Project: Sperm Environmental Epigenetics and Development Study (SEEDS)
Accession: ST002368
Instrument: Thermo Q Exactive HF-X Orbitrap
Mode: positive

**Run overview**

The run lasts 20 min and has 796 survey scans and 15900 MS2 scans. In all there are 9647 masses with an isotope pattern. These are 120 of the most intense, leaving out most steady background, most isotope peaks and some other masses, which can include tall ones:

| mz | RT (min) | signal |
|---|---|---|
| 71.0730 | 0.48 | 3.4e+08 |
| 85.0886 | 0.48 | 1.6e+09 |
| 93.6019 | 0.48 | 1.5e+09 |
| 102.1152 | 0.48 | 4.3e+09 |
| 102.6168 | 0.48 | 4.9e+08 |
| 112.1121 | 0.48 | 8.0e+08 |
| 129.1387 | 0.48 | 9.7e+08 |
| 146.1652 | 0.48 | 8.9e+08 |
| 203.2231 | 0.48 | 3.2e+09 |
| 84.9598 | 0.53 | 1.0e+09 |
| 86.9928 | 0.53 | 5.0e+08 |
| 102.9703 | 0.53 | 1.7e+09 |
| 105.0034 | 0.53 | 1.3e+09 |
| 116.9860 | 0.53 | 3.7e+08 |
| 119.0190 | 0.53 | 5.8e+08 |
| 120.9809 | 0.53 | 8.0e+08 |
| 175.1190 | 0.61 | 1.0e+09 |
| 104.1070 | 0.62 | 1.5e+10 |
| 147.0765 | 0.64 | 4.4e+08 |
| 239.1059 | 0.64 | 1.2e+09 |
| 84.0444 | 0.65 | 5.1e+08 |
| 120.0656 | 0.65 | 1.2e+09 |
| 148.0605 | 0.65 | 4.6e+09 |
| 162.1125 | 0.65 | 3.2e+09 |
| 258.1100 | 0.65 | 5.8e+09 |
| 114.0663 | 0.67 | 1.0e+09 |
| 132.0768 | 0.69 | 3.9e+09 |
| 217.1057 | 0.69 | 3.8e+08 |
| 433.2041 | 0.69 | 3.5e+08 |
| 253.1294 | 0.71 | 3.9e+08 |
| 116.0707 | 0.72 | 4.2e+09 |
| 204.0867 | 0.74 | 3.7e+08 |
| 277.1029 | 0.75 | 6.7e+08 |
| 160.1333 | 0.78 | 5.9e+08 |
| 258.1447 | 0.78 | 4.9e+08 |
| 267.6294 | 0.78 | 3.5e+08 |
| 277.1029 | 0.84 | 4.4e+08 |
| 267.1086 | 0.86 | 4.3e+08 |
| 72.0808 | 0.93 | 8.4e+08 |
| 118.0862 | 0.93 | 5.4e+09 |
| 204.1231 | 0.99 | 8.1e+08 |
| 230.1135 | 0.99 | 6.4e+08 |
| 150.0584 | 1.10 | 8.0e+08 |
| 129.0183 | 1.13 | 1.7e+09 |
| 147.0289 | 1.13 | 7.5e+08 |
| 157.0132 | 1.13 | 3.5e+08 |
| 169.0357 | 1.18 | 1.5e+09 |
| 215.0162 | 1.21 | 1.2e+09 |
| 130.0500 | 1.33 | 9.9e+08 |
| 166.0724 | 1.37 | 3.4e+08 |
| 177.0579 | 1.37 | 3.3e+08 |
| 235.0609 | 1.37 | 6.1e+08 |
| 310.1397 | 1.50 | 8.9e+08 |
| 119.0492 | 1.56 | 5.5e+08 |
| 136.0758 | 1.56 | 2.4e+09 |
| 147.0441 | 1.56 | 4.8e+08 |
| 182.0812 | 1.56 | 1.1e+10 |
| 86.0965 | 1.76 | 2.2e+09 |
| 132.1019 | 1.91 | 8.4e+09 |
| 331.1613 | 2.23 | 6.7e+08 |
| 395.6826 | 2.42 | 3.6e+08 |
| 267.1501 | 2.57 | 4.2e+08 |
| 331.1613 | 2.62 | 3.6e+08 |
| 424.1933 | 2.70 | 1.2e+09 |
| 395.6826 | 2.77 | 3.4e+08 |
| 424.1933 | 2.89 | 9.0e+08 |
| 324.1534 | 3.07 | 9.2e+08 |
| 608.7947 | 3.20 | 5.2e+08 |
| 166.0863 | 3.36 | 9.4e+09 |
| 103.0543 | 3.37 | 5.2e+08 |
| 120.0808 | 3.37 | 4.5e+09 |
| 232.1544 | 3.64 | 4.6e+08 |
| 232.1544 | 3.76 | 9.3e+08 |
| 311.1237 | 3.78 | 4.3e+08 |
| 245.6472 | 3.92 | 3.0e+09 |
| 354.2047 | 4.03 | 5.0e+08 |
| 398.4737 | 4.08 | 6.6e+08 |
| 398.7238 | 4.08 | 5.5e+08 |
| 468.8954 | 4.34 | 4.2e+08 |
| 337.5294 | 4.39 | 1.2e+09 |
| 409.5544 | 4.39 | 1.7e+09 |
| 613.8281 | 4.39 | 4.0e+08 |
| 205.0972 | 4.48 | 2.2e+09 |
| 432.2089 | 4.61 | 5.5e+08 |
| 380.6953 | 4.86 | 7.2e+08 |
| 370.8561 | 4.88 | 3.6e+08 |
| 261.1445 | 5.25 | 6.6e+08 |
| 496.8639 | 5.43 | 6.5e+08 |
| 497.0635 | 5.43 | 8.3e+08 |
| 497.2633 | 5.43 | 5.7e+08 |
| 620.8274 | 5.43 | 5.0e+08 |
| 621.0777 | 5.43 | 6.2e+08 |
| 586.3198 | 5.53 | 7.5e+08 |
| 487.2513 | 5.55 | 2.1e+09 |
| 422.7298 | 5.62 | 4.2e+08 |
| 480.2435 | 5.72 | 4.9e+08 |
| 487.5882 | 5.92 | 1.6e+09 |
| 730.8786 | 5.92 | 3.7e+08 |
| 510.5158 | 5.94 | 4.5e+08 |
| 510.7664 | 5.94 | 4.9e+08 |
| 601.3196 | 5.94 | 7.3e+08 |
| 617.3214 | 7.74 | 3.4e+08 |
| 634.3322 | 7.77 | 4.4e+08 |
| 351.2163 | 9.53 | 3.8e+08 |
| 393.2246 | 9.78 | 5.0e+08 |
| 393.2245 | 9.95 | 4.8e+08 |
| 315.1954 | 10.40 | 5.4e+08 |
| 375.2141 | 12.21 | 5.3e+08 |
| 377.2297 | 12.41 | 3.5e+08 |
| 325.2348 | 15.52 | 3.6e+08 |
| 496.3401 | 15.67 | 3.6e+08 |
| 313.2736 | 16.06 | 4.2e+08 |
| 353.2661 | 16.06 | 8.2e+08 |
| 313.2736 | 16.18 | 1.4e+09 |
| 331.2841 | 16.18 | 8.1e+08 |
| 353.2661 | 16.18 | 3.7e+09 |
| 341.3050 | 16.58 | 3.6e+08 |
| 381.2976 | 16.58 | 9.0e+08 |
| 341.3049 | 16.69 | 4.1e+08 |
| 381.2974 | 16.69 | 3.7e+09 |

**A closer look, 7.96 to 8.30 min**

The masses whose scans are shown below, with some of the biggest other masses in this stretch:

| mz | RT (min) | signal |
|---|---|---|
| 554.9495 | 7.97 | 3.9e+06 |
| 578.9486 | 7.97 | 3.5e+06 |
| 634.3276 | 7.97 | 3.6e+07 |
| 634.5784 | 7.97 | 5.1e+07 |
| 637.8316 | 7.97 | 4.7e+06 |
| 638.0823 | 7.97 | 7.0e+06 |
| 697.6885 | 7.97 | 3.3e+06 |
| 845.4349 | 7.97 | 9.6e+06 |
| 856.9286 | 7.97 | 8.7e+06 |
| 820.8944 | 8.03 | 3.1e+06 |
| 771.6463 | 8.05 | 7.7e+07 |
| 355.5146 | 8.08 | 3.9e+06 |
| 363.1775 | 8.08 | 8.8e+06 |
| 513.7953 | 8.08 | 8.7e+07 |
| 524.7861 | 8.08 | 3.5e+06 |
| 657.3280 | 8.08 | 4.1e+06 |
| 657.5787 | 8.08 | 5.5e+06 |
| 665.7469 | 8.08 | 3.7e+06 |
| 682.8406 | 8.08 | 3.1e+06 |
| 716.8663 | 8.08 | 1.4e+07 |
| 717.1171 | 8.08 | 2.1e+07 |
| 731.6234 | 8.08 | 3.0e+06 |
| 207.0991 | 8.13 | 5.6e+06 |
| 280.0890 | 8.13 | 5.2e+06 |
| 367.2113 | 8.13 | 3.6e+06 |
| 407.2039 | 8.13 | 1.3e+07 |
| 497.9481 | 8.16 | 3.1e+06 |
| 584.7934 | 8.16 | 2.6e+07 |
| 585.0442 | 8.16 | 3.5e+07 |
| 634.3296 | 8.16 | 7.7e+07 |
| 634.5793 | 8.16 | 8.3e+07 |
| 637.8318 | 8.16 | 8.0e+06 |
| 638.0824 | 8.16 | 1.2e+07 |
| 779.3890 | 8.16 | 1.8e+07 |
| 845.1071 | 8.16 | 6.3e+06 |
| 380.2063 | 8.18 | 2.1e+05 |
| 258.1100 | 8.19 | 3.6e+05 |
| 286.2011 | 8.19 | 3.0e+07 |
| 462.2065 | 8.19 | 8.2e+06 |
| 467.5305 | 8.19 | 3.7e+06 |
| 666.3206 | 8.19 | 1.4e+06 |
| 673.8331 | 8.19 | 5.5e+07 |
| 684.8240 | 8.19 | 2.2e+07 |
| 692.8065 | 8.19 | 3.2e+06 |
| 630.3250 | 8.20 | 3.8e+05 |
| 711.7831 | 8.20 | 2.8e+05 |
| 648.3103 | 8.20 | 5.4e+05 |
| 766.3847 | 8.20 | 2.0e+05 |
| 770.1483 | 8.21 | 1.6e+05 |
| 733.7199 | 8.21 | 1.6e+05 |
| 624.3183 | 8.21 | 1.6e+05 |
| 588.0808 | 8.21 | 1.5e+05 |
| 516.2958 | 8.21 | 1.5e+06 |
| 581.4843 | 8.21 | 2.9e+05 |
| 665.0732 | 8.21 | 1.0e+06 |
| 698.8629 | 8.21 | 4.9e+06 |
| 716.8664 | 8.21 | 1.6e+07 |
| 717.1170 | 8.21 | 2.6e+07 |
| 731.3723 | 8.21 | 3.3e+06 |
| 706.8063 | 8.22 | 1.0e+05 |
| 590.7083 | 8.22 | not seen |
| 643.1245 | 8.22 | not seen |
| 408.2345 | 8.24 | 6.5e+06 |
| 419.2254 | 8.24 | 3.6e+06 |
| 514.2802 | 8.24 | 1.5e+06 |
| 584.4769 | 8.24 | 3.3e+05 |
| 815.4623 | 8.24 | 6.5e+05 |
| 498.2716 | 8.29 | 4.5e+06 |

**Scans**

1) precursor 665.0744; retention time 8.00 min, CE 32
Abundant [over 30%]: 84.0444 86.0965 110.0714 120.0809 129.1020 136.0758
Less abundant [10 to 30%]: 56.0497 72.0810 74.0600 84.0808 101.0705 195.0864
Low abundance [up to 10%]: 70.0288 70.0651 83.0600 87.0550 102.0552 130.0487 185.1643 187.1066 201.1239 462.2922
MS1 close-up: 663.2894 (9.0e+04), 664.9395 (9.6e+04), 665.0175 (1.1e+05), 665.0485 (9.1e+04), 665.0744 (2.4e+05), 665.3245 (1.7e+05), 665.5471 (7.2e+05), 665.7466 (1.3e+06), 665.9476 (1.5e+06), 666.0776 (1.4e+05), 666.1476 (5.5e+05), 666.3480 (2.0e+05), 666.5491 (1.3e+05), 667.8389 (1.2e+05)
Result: Low-mass fragments fit 136.0758 C8H10NO+, 120.0809 C8H10N+, 110.0714 C5H8N3+, 86.0965 C5H12N+, 84.0444 C4H6NO+. Commonly read as 136.0758 (tyrosine immonium), 120.0809 (phenylalanine immonium), 110.0714 (histidine immonium), though other structures fit. No confident formula. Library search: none. The spectrum may be mixed.

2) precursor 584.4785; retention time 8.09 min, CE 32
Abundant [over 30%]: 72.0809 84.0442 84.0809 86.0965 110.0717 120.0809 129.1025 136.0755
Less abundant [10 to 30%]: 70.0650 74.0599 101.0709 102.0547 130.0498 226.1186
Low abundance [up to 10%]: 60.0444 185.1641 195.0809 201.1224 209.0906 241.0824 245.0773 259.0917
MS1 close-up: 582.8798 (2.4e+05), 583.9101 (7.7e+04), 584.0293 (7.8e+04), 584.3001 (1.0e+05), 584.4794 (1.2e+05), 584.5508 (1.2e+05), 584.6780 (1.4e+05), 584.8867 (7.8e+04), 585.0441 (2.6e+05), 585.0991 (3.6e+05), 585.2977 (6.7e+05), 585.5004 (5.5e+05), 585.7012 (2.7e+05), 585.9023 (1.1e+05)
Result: Low-mass fragments fit 129.1025 C6H13N2O+, 120.0809 C8H10N+, 110.0717 C5H8N3+, 86.0965 C5H12N+, 84.0809 C5H10N+. Commonly read as 120.0809 (phenylalanine immonium), 110.0717 (histidine immonium), 86.0965 (leucine or isoleucine immonium), though other structures fit. Tentative formulas, best first: C36H62N3O3+ 0.17. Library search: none. The spectrum may be mixed.

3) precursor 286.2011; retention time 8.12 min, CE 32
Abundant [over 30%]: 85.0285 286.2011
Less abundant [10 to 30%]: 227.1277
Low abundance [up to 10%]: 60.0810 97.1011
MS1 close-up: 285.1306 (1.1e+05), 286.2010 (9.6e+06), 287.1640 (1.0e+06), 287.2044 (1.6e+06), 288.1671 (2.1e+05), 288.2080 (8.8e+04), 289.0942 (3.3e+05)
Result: Fragments: 227.1277 C12H19O4+, 85.0285 C4H5O2+. The ion is C15H28NO4+.

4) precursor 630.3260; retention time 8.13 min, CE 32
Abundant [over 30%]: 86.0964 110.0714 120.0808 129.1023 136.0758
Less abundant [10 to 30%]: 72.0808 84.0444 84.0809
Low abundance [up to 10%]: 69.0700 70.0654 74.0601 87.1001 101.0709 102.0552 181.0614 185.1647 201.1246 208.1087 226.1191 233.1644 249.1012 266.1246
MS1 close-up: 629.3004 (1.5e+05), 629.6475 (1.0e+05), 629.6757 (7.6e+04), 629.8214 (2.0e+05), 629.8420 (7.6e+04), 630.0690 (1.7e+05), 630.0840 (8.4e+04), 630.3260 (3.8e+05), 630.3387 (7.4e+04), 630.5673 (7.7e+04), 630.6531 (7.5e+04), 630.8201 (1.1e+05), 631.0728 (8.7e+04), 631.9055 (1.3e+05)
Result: Low-mass fragments fit 136.0758 C8H10NO+, 129.1023 C6H13N2O+, 120.0808 C8H10N+, 110.0714 C5H8N3+, 86.0964 C5H12N+. Commonly read as 136.0758 (tyrosine immonium), 120.0808 (phenylalanine immonium), 110.0714 (histidine immonium), though other structures fit. No confident formula. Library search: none. The spectrum may be mixed.

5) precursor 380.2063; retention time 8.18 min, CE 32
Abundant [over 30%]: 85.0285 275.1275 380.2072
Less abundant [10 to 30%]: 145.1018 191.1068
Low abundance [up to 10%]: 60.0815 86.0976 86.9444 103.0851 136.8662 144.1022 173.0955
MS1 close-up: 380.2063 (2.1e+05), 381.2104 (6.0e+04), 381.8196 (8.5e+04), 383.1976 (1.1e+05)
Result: Assigned product ions: 275.1275 C16H19O4+, 85.0285 C4H5O2+. The ion is C20H30NO6+.

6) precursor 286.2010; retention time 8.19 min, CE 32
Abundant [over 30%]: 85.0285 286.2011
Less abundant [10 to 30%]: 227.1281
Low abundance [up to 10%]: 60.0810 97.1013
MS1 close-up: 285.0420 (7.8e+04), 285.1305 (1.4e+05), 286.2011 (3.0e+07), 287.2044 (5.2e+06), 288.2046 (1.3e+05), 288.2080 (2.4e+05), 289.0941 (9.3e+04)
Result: Assigned product ions: 227.1281 C12H19O4+, 97.1013 C7H13+, 85.0285 C4H5O2+, 60.0810 C3H10N+. The ion is C15H28NO4+.

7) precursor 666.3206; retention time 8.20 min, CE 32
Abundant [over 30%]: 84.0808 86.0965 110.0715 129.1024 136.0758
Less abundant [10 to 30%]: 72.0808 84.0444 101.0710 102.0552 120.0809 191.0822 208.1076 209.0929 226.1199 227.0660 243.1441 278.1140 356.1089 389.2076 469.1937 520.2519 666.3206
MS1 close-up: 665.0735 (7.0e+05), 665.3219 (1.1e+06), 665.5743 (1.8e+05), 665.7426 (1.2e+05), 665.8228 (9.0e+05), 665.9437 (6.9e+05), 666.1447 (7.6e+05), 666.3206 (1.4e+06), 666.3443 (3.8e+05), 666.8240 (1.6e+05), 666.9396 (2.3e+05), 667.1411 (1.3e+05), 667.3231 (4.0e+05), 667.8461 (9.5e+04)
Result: Low-mass fragments fit 136.0758 C8H10NO+, 129.1024 C6H13N2O+, 110.0715 C5H8N3+, 86.0965 C5H12N+, 84.0808 C5H10N+. Commonly read as 136.0758 (tyrosine immonium), 110.0715 (histidine immonium), 86.0965 (leucine or isoleucine immonium), though other structures fit. Tentative formulas, best first: C30H49N3NaO12+ 0.21. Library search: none. The spectrum may be mixed.

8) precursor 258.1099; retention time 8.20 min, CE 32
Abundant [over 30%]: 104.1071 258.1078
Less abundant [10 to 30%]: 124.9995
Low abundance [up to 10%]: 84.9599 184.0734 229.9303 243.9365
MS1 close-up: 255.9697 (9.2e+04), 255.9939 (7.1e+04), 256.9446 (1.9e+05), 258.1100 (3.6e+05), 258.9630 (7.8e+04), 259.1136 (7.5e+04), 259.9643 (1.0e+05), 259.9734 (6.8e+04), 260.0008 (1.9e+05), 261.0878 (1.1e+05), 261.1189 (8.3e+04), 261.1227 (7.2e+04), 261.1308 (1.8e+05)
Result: Tentative formulas, best first: C8H21NO6P+ 0.76. Under C8H21NO6P+: assigned ions: 184.0734 C5H15NO4P+, 124.9995 C2H6O4P+, 104.1071 C5H14NO+. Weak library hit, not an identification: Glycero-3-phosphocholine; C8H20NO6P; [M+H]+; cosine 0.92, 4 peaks.

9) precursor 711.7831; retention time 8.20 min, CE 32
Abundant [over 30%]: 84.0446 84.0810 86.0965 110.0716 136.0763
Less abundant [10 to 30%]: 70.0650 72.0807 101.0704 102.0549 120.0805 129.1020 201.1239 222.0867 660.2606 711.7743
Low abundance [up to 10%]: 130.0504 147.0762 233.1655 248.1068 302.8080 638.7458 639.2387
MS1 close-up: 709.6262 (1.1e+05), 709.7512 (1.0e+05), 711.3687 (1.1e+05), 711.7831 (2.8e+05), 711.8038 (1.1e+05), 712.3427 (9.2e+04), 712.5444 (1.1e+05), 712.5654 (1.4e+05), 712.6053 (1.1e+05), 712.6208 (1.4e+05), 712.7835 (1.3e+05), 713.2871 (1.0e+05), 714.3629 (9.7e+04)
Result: Low-mass fragments fit 136.0763 C8H10NO+, 110.0716 C5H8N3+, 86.0965 C5H12N+, 84.0810 C5H10N+, 84.0446 C4H6NO+. Commonly read as 136.0763 (tyrosine immonium), 110.0716 (histidine immonium), 86.0965 (leucine or isoleucine immonium), though other structures fit. No confident formula. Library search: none. The spectrum may be mixed.

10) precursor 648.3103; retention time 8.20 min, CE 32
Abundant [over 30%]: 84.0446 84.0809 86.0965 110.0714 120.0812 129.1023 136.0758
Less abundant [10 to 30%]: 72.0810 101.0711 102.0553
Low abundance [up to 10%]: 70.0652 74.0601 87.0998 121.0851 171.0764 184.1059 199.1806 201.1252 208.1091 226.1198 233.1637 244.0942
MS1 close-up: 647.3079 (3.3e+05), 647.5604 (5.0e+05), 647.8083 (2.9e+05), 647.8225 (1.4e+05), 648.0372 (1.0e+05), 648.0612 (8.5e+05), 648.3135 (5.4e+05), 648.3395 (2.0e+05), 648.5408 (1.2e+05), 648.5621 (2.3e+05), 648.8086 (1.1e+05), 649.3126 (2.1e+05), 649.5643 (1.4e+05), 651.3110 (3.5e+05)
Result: Low-mass fragments fit 136.0758 C8H10NO+, 129.1023 C6H13N2O+, 110.0714 C5H8N3+, 86.0965 C5H12N+, 84.0809 C5H10N+. Commonly read as 136.0758 (tyrosine immonium), 110.0714 (histidine immonium), 86.0965 (leucine or isoleucine immonium), though other structures fit. No confident formula. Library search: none. The spectrum may be mixed.

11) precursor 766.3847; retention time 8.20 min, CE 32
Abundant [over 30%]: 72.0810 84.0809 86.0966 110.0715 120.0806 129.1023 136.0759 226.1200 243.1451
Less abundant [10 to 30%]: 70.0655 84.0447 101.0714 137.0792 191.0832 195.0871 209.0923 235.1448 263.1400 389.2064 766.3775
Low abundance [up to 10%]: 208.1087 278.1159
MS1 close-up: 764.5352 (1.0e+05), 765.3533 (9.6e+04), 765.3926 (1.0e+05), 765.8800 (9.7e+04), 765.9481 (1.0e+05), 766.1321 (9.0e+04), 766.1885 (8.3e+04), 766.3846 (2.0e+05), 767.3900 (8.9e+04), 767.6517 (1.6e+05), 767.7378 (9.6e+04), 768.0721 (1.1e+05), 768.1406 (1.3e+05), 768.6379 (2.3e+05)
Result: Low-mass fragments fit 136.0759 C8H10NO+, 129.1023 C6H13N2O+, 110.0715 C5H8N3+, 86.0966 C5H12N+, 84.0809 C5H10N+. Commonly read as 136.0759 (tyrosine immonium), 110.0715 (histidine immonium), 86.0966 (leucine or isoleucine immonium), though other structures fit. No confident formula. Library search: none. The spectrum may be mixed.

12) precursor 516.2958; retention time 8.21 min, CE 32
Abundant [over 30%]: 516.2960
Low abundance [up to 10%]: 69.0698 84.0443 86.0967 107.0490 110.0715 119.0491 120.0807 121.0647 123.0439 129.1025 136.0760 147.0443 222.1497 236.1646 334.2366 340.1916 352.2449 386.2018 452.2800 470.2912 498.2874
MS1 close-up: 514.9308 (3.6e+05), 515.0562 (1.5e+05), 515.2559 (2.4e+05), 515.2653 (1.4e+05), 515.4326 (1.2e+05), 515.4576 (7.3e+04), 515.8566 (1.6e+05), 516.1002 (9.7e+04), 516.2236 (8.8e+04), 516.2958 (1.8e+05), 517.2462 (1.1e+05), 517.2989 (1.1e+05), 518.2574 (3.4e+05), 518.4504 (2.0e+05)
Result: Peaks explained: 498.2874 C29H40NO6+, 470.2912 C28H40NO5+. Ion C29H42NO7+, likely [M+H]+ of C29H41NO7; structure open.

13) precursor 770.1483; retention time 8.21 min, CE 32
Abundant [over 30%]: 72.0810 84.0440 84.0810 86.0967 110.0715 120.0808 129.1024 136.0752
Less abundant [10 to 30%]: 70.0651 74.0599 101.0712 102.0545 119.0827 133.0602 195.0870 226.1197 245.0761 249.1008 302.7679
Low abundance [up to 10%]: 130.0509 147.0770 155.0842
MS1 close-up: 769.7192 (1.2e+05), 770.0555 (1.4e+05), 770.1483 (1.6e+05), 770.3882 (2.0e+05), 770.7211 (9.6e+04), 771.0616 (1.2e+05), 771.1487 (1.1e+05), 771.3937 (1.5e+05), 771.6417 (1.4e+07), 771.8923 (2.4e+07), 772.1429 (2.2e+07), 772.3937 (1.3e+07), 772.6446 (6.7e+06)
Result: Low-mass fragments fit 129.1024 C6H13N2O+, 120.0808 C8H10N+, 110.0715 C5H8N3+, 86.0967 C5H12N+, 84.0810 C5H10N+. Commonly read as 120.0808 (phenylalanine immonium), 110.0715 (histidine immonium), 86.0967 (leucine or isoleucine immonium), though other structures fit. No confident formula. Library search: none. The spectrum may be mixed.

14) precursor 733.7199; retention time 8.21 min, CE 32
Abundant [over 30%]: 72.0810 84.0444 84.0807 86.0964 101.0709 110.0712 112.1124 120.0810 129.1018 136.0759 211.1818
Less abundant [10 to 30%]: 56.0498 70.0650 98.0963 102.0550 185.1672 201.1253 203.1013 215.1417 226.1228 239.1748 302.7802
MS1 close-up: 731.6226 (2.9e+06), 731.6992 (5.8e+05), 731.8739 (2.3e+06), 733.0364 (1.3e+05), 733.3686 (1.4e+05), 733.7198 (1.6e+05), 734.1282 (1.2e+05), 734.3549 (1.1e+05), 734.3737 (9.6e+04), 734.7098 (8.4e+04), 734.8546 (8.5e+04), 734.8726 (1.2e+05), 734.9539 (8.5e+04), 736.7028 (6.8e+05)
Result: Low-mass fragments fit 112.1124 C7H14N+, 110.0712 C5H8N3+, 86.0964 C5H12N+, 84.0807 C5H10N+, 84.0444 C4H6NO+. Commonly read as 110.0712 (histidine immonium), 86.0964 (leucine or isoleucine immonium), 84.0807 (lysine or pipecolate immonium), though other structures fit. No confident formula. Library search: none. The spectrum may be mixed.

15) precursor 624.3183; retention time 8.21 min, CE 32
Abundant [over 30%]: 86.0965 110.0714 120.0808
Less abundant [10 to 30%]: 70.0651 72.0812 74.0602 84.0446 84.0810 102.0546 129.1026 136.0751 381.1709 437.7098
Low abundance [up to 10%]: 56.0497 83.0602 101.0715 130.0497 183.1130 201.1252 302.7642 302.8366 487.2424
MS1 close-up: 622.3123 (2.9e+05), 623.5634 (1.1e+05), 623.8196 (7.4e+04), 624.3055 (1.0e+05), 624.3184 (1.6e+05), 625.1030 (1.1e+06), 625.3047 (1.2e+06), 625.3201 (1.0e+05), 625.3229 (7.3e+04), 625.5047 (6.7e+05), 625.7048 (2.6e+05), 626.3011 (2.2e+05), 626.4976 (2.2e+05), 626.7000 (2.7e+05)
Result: Low-mass fragments fit 129.1026 C6H13N2O+, 120.0808 C8H10N+, 110.0714 C5H8N3+, 86.0965 C5H12N+, 84.0446 C4H6NO+. Commonly read as 120.0808 (phenylalanine immonium), 110.0714 (histidine immonium), 86.0965 (leucine or isoleucine immonium), though other structures fit. Tentative formulas, best first: C36H42N5O5+ 0.12. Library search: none. The spectrum may be mixed.

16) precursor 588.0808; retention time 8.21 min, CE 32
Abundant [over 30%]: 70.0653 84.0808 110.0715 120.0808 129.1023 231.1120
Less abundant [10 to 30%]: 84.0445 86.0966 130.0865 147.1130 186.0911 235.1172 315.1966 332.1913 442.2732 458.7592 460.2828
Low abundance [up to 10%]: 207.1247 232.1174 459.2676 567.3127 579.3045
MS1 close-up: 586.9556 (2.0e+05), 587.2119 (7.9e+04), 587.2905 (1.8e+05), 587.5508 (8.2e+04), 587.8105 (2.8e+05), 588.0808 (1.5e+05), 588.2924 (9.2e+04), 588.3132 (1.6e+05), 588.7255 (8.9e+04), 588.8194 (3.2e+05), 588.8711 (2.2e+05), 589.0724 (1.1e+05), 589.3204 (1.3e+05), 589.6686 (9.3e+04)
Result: Low-mass fragments fit 129.1023 C6H13N2O+, 120.0808 C8H10N+, 110.0715 C5H8N3+, 84.0808 C5H10N+, 70.0653 C4H8N+. Commonly read as 120.0808 (phenylalanine immonium), 110.0715 (histidine immonium), 84.0808 (lysine or pipecolate immonium), though other structures fit. No confident formula. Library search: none. The spectrum may be mixed.

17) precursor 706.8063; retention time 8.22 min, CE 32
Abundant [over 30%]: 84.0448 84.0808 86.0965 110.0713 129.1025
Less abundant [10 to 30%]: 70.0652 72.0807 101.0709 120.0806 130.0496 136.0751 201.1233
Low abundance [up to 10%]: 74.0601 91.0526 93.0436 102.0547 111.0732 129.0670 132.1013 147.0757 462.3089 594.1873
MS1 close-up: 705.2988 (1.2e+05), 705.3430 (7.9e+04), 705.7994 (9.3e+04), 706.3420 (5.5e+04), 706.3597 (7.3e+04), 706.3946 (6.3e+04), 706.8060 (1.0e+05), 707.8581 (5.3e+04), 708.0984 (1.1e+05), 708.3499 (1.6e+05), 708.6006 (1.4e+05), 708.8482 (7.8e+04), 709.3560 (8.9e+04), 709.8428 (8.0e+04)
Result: Low-mass fragments fit 129.1025 C6H13N2O+, 110.0713 C5H8N3+, 86.0965 C5H12N+, 84.0808 C5H10N+, 84.0448 C4H6NO+. Commonly read as 110.0713 (histidine immonium), 86.0965 (leucine or isoleucine immonium), 84.0808 (lysine or pipecolate immonium), though other structures fit. No confident formula. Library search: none. The spectrum may be mixed.

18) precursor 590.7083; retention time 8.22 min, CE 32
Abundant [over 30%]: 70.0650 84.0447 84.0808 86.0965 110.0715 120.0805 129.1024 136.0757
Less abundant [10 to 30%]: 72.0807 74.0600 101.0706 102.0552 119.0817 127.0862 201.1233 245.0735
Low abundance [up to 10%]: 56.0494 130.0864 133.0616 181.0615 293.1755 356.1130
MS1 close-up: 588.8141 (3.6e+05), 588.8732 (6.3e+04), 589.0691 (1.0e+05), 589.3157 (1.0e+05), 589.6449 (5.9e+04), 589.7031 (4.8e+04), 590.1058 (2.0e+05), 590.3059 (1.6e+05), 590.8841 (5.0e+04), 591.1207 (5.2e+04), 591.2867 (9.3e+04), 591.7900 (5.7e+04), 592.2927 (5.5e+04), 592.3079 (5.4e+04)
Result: Low-mass fragments fit 136.0757 C8H10NO+, 129.1024 C6H13N2O+, 120.0805 C8H10N+, 86.0965 C5H12N+, 84.0808 C5H10N+. Commonly read as 136.0757 (tyrosine immonium), 120.0805 (phenylalanine immonium), 86.0965 (leucine or isoleucine immonium), though other structures fit. No confident formula. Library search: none.

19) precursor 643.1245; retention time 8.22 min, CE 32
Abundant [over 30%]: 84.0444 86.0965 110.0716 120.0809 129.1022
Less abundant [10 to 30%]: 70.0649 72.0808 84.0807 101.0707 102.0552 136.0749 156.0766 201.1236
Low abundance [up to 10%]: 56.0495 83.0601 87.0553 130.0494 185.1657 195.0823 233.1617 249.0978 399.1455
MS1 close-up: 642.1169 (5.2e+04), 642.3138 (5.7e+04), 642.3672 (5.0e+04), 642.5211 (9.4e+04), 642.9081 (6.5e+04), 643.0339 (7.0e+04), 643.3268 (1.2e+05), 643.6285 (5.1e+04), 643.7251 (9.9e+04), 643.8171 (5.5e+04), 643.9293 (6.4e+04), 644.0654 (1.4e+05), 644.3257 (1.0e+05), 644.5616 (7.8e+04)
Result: Low-mass fragments fit 129.1022 C6H13N2O+, 120.0809 C8H10N+, 110.0716 C5H8N3+, 86.0965 C5H12N+, 84.0444 C4H6NO+. Commonly read as 120.0809 (phenylalanine immonium), 110.0716 (histidine immonium), 86.0965 (leucine or isoleucine immonium), though other structures fit. No confident formula. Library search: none.

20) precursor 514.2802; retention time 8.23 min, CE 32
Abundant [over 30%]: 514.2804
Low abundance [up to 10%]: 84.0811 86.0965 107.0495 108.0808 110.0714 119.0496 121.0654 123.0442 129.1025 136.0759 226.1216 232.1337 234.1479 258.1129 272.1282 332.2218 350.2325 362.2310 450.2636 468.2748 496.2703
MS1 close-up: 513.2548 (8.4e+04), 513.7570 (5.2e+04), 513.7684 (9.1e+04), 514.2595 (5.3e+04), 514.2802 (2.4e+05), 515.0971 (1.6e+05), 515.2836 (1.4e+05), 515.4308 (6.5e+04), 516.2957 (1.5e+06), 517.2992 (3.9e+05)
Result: Fragments: 496.2703 C29H38NO6+, 468.2748 C28H38NO5+, 350.2325 C20H32NO4+, 272.1282 C16H18NO3+, 123.0442 C7H7O2+, 107.0495 C7H7O+. The ion is C29H40NO7+.

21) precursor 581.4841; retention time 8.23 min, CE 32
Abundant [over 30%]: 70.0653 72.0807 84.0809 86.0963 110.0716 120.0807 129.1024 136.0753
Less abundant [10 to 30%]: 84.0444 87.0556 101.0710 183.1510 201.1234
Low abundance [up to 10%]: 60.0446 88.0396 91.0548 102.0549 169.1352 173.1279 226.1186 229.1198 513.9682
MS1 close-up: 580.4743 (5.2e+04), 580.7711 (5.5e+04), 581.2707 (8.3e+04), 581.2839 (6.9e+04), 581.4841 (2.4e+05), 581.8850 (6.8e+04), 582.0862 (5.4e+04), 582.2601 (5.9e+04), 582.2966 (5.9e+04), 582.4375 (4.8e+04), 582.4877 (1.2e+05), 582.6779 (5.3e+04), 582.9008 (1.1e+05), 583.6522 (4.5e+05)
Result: Low-mass fragments fit 129.1024 C6H13N2O+, 110.0716 C5H8N3+, 86.0963 C5H12N+, 84.0809 C5H10N+, 70.0653 C4H8N+. Commonly read as 110.0716 (histidine immonium), 86.0963 (leucine or isoleucine immonium), 84.0809 (lysine or pipecolate immonium), though other structures fit. No confident formula. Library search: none. The spectrum may be mixed.

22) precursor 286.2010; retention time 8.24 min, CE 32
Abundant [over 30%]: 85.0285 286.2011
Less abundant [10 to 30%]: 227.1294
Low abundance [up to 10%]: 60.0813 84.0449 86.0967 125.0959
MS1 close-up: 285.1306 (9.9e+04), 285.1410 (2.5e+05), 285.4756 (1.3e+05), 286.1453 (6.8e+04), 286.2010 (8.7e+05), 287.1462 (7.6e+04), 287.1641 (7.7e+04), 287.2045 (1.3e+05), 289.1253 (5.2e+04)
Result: Fragments: 125.0959 C8H13O+, 86.0967 C5H12N+, 85.0285 C4H5O2+, 84.0449 C4H6NO+, 60.0813 C3H10N+. The ion is C15H28NO4+.

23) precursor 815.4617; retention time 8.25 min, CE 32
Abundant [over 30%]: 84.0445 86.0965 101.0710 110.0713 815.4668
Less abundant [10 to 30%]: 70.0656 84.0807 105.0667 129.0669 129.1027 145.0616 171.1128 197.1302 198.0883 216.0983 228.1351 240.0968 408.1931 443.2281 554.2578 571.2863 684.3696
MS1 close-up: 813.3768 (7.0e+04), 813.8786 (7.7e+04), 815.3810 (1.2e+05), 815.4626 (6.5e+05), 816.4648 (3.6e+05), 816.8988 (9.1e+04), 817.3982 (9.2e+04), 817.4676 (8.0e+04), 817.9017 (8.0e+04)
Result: Fragments: 110.0713 C5H8N3+, 101.0710 C4H9N2O+, 86.0965 C5H12N+, 84.0445 C4H6NO+. Ion C35H63N10O12+, likely [M+H]+ of C35H62N10O12; structure open.

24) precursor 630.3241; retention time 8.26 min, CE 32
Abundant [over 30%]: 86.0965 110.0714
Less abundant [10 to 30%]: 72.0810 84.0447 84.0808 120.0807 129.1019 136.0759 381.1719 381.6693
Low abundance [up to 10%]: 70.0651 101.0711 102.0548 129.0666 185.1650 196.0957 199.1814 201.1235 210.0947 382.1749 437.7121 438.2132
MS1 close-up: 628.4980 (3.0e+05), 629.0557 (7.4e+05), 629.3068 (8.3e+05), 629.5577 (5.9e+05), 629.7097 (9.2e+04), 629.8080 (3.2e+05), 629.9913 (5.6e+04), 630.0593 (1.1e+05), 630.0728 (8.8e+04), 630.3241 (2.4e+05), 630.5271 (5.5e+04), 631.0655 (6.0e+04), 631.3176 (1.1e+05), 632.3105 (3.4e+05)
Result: Low-mass fragments fit 120.0807 C8H10N+, 110.0714 C5H8N3+, 86.0965 C5H12N+, 84.0447 C4H6NO+, 72.0810 C4H10N+. Commonly read as 120.0807 (phenylalanine immonium), 110.0714 (histidine immonium), 86.0965 (leucine or isoleucine immonium), though other structures fit. No confident formula. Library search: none. The spectrum may be mixed.

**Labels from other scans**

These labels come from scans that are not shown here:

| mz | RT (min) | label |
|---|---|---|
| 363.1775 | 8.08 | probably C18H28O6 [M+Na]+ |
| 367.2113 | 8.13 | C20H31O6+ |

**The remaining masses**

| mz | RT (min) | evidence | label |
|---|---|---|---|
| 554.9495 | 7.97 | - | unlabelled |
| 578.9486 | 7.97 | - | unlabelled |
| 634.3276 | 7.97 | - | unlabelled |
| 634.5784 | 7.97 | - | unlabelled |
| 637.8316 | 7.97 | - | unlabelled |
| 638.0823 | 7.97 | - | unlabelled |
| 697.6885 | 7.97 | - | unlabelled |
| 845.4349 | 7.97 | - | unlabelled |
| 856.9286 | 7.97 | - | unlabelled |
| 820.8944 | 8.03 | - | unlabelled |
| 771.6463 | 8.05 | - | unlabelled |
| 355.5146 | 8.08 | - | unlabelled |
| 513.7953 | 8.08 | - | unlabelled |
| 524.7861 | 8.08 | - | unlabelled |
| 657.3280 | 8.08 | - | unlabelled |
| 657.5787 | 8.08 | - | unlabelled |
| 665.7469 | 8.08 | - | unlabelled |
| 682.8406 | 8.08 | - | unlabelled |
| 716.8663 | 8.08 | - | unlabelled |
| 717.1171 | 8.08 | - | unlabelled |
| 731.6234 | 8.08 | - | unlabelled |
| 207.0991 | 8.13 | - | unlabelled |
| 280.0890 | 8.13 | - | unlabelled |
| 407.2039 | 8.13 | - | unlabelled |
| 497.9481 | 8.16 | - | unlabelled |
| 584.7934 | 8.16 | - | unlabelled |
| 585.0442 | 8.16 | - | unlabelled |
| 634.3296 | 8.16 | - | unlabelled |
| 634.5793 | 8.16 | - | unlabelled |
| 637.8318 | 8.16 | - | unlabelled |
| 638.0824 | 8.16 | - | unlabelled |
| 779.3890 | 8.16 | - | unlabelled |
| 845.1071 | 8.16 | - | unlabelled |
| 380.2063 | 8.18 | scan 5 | C20H30NO6+ |
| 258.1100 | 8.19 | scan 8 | unlabelled |
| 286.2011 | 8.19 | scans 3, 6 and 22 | C15H28NO4+ |
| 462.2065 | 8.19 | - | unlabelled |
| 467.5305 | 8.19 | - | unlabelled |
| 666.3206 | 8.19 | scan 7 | unlabelled |
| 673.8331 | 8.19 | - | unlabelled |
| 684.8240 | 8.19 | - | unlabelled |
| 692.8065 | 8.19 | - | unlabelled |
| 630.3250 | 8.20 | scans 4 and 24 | unlabelled |
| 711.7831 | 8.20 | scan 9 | unlabelled |
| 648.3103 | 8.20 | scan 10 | unlabelled |
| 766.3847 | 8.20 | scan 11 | unlabelled |
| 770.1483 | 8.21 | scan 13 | unlabelled |
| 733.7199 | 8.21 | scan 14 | unlabelled |
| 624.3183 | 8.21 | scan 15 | unlabelled |
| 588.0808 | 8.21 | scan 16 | unlabelled |
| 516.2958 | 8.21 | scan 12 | probably C29H41NO7 [M+H]+ |
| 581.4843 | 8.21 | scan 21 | unlabelled |
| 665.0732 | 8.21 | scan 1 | unlabelled |
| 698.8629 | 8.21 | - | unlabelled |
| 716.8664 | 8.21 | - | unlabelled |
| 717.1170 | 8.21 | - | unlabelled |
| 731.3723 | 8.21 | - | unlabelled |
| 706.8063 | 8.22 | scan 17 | unlabelled |
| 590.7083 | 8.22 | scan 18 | unlabelled |
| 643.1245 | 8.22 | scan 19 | unlabelled |
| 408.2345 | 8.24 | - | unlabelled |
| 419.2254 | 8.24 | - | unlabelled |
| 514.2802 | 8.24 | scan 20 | C29H40NO7+ |
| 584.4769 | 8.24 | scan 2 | unlabelled |
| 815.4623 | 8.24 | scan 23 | probably C35H62N10O12 [M+H]+ |
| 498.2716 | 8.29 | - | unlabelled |